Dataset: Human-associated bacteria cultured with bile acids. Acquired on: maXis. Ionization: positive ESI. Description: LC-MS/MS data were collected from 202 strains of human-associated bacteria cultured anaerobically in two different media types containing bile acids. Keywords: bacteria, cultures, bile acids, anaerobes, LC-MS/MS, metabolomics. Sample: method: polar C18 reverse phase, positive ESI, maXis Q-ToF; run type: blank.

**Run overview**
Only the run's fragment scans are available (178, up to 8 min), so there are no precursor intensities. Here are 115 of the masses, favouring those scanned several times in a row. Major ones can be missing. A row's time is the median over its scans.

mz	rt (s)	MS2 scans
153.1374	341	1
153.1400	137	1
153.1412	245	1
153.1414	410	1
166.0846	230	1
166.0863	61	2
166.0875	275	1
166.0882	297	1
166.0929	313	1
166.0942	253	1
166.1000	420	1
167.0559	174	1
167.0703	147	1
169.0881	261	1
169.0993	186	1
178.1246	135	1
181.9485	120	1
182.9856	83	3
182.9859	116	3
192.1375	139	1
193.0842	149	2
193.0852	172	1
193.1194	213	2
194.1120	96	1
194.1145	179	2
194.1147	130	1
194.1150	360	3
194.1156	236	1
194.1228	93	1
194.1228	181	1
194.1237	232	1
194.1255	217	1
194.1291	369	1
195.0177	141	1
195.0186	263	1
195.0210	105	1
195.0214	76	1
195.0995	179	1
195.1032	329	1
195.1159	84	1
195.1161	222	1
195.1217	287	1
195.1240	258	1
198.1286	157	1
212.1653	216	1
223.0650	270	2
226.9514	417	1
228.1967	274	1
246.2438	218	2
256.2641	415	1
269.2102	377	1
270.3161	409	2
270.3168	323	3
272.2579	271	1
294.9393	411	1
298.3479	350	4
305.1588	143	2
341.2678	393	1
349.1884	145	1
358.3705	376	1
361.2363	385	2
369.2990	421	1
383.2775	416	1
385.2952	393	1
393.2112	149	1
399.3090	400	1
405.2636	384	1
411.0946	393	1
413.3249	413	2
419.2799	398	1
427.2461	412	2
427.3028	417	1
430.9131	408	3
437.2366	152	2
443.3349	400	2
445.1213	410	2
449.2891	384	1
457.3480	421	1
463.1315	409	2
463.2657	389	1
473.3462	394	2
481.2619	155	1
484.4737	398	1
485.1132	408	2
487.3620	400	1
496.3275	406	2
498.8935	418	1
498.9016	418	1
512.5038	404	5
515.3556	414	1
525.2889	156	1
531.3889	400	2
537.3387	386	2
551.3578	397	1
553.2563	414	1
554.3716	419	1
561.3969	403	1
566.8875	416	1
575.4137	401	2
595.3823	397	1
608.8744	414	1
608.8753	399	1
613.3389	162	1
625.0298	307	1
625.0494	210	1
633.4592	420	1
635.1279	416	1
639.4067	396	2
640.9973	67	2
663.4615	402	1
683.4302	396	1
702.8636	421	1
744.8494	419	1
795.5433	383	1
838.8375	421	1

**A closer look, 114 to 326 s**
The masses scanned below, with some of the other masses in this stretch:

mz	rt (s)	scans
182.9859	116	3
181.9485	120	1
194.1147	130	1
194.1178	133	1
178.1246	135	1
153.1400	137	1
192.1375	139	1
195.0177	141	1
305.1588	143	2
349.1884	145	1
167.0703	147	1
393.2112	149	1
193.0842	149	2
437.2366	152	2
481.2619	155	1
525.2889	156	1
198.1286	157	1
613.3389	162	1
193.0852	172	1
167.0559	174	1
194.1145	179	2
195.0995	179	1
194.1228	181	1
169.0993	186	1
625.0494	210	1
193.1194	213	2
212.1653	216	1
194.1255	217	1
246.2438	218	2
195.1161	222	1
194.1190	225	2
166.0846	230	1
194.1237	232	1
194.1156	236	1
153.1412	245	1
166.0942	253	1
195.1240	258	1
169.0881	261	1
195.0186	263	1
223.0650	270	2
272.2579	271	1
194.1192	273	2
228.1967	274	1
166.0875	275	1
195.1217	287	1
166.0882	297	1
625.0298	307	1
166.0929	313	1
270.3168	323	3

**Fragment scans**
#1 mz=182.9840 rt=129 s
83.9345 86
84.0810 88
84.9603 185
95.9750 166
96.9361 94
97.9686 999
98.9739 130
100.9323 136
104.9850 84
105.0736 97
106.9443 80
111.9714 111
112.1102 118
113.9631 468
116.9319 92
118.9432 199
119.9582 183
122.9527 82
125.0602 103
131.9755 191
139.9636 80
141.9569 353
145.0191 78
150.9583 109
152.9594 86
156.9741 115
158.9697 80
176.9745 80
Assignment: Reads as inorganic or metal-containing ion. (p = 0.65)

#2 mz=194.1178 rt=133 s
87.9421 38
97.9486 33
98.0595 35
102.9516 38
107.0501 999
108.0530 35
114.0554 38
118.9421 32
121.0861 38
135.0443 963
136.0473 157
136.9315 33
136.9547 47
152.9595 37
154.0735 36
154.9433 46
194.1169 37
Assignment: Ion formula C11H16NO2+; adduct and structure open. A better scan would help confirm this. (p = 0.97)

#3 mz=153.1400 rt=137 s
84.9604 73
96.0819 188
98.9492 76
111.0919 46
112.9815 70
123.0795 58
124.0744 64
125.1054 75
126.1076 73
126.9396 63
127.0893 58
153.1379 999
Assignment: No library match. Formula: undetermined. Mass differences fit C3H6 to 111.0919. By mass alone: 111.0919 C6H11N2+.

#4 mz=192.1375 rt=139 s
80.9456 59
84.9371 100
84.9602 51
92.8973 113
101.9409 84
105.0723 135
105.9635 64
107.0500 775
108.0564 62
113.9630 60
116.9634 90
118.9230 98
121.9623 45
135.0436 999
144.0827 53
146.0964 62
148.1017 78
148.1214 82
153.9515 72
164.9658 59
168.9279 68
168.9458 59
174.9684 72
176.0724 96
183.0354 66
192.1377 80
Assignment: Fragments: 146.0964 C10H12N+, 107.0500 C7H7O+. Tentative composition C12H18NO+. Much of the strong signal is not assigned to this ion.

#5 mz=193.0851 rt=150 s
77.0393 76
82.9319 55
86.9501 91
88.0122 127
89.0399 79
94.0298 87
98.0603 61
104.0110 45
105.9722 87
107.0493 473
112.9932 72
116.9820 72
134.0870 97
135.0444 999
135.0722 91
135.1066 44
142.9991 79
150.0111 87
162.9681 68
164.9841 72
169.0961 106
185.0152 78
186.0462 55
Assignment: Likely formula C11H12O3 ([M+H]+, ion C11H13O3+). A better scan would help confirm this. (p = 0.79).
Chance of each structure for C11H12O3 [M+H]+: Piperonyl acetone, CC(=O)CCc1ccc2c(c1)OCO2: 0.21 | 2,2-dimethyl-4H-1,3-benzodioxine-6-carbaldehyde, CC1(C)OCc2cc(C=O)ccc2O1: 0.07 | not listed: 0.72

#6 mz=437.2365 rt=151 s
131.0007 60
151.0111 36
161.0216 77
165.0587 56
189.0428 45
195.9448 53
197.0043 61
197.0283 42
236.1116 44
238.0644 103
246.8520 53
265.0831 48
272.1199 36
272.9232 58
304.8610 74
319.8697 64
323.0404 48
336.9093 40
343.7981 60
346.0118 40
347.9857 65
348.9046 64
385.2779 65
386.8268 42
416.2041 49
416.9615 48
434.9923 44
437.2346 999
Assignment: Ion formula C19H34N4NaO6+; adduct and structure open. This ion alone may not settle the call.

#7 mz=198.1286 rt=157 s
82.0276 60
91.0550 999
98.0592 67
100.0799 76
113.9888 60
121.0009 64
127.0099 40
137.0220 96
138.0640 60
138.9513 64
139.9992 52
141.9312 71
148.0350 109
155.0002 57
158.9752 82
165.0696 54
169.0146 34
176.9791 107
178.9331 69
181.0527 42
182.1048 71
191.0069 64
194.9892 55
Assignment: Ion formula C14H16N+; adduct and structure open. A better scan would help confirm this. (p = 0.97)

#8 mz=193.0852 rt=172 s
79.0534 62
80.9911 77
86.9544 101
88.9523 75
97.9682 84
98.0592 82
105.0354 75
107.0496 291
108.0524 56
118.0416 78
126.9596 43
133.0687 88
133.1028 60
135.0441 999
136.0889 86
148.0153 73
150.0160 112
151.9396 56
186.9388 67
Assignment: Likely formula C11H12O3 ([M+H]+, ion C11H13O3+). (p = 0.77)

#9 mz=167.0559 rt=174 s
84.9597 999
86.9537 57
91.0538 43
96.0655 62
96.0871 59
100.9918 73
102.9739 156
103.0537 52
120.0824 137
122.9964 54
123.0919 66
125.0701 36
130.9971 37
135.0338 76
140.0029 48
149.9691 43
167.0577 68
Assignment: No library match. Formula: undetermined. By mass alone: 103.0537 C8H7+.

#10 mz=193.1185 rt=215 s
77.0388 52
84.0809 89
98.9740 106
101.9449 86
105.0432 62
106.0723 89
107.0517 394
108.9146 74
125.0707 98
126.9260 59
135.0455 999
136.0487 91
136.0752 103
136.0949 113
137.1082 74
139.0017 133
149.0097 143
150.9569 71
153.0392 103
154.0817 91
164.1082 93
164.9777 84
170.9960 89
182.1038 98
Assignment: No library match. Formula: undetermined. By mass alone: 84.0809 C5H10N+.

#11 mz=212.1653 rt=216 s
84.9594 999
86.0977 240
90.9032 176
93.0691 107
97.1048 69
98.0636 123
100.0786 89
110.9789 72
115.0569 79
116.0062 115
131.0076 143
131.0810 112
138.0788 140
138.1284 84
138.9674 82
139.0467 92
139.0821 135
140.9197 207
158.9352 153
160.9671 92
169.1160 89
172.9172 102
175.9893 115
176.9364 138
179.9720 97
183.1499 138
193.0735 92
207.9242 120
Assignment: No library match. Formula: undetermined. By mass alone: 138.1284 C9H16N+, 93.0691 C7H9+.

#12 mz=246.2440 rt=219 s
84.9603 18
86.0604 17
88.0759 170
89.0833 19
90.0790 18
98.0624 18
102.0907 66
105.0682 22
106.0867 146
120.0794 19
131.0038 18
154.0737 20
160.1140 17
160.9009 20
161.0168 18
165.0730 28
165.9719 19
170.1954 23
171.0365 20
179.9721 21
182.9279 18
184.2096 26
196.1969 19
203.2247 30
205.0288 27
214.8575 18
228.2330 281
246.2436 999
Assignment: Ion formula C14H32NO2+; adduct and structure open. A better scan would help confirm this. (p = 0.97)

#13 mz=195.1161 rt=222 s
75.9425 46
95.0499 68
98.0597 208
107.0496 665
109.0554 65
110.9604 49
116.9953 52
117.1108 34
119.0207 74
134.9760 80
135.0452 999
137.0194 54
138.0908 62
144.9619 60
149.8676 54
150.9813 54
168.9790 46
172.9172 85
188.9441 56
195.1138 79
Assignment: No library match. Formula: undetermined.

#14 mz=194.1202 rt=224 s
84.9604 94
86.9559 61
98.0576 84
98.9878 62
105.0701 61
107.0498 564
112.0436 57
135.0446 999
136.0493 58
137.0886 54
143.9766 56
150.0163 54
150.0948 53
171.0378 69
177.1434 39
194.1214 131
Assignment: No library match. Formula: undetermined. By mass alone: 107.0498 C7H7O+.

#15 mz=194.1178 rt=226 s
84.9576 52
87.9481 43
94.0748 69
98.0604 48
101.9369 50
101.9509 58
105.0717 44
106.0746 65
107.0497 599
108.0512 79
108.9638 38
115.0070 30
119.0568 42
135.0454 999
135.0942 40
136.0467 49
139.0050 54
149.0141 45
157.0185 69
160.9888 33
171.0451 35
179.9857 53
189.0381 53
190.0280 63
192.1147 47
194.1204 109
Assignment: Ion formula C11H16NO2+; adduct and structure open. A better scan would help confirm this.

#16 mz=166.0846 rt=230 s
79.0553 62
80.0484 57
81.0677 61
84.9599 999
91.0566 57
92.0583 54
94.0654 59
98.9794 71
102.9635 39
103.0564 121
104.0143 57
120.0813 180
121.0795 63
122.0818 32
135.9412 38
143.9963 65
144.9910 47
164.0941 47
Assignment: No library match. Formula: undetermined. By mass alone: 94.0654 C6H8N+.

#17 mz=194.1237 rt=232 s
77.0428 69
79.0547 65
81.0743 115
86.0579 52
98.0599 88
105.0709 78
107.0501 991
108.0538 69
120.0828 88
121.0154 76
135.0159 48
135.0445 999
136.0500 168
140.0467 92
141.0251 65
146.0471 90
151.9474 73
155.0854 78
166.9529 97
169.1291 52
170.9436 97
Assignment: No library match. Formula: undetermined.

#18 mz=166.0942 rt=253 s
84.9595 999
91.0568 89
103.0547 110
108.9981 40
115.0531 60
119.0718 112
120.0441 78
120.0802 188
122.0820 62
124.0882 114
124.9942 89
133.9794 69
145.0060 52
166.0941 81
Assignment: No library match. Formula: undetermined. By mass alone: 122.0820 C4H12NO3+.

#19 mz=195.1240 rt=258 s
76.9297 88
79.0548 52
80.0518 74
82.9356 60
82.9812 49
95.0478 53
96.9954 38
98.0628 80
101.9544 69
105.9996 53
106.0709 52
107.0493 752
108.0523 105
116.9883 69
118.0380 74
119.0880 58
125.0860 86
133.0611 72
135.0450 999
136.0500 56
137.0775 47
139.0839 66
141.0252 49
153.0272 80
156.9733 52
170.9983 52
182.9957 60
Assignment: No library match. Formula: undetermined.

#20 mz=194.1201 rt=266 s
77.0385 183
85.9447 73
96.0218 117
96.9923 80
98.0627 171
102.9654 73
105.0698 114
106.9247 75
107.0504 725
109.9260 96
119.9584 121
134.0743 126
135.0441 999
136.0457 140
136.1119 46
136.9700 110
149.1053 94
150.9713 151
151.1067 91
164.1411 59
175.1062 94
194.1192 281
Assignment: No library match. Formula: undetermined.

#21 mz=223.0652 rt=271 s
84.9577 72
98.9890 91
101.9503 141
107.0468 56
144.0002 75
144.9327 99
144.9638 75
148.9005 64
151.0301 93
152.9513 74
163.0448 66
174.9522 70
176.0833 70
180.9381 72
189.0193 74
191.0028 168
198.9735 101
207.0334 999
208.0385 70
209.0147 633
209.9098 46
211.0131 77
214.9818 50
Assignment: Tentative composition C9H19S3+. A better scan would help confirm this. Much of the strong signal is not assigned to this ion.

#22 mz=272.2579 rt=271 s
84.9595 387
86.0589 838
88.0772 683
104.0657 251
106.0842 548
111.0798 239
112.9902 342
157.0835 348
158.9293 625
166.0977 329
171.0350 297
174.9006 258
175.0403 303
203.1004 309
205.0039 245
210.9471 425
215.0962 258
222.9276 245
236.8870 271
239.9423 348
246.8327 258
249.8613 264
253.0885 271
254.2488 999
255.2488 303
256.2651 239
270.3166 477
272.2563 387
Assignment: Assigned product ions: 254.2488 C16H32NO+, 111.0798 C7H11O+. Ion formula C16H34NO2+; adduct and structure open. Much of the strong signal is not assigned to this ion.

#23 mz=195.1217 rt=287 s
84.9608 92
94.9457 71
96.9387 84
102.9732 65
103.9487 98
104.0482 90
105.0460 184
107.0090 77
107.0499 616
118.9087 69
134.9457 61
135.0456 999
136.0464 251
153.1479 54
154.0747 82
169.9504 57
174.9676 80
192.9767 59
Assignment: Tentative composition C11H16NO2+. What was isolated is the M+1 isotope of that ion.

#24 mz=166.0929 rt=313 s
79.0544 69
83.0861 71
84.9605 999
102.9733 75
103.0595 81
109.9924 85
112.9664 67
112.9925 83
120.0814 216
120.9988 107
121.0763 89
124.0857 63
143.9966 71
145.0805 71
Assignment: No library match. Formula: undetermined.

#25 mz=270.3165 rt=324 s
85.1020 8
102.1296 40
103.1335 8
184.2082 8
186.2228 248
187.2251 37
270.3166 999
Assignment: Ion formula C18H40N+; adduct and structure open. A better scan would help confirm this.

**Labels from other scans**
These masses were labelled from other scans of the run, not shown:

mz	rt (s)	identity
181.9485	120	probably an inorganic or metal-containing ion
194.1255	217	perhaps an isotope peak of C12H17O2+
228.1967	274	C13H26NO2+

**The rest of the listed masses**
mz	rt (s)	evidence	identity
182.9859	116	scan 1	probably an inorganic or metal-containing ion
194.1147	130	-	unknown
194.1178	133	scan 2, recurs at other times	probably C11H16NO2+ (perhaps background, or a peak's tail)
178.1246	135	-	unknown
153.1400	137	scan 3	unknown
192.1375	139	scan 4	tentatively C12H18NO+ (the spectrum may be mixed)
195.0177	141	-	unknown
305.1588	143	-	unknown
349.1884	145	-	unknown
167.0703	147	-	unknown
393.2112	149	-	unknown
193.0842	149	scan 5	probably C11H12O3 [M+H]+
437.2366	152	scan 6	probably C19H34N4NaO6+
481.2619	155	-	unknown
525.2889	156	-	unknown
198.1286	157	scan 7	probably C14H16N+
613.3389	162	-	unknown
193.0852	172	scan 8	probably C11H12O3 [M+H]+
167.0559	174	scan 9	unknown
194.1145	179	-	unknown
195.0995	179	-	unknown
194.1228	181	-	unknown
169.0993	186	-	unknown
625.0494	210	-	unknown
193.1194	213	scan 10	unknown
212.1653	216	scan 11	unknown
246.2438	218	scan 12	probably C14H32NO2+
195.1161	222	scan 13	unknown
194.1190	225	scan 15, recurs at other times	probably C11H16NO2+ (perhaps background, or a peak's tail)
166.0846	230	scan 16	unknown
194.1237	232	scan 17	unknown
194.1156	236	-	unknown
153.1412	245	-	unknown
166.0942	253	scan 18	unknown
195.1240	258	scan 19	unknown
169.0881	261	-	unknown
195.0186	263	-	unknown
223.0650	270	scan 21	tentatively C9H19S3+ (the spectrum may be mixed)
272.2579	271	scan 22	probably C16H34NO2+ (the spectrum may be mixed)
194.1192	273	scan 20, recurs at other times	unknown (perhaps background, or a peak's tail)
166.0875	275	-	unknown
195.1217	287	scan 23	perhaps an isotope peak of C11H16NO2+
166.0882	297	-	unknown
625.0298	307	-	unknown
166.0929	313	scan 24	unknown
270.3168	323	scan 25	probably C18H40N+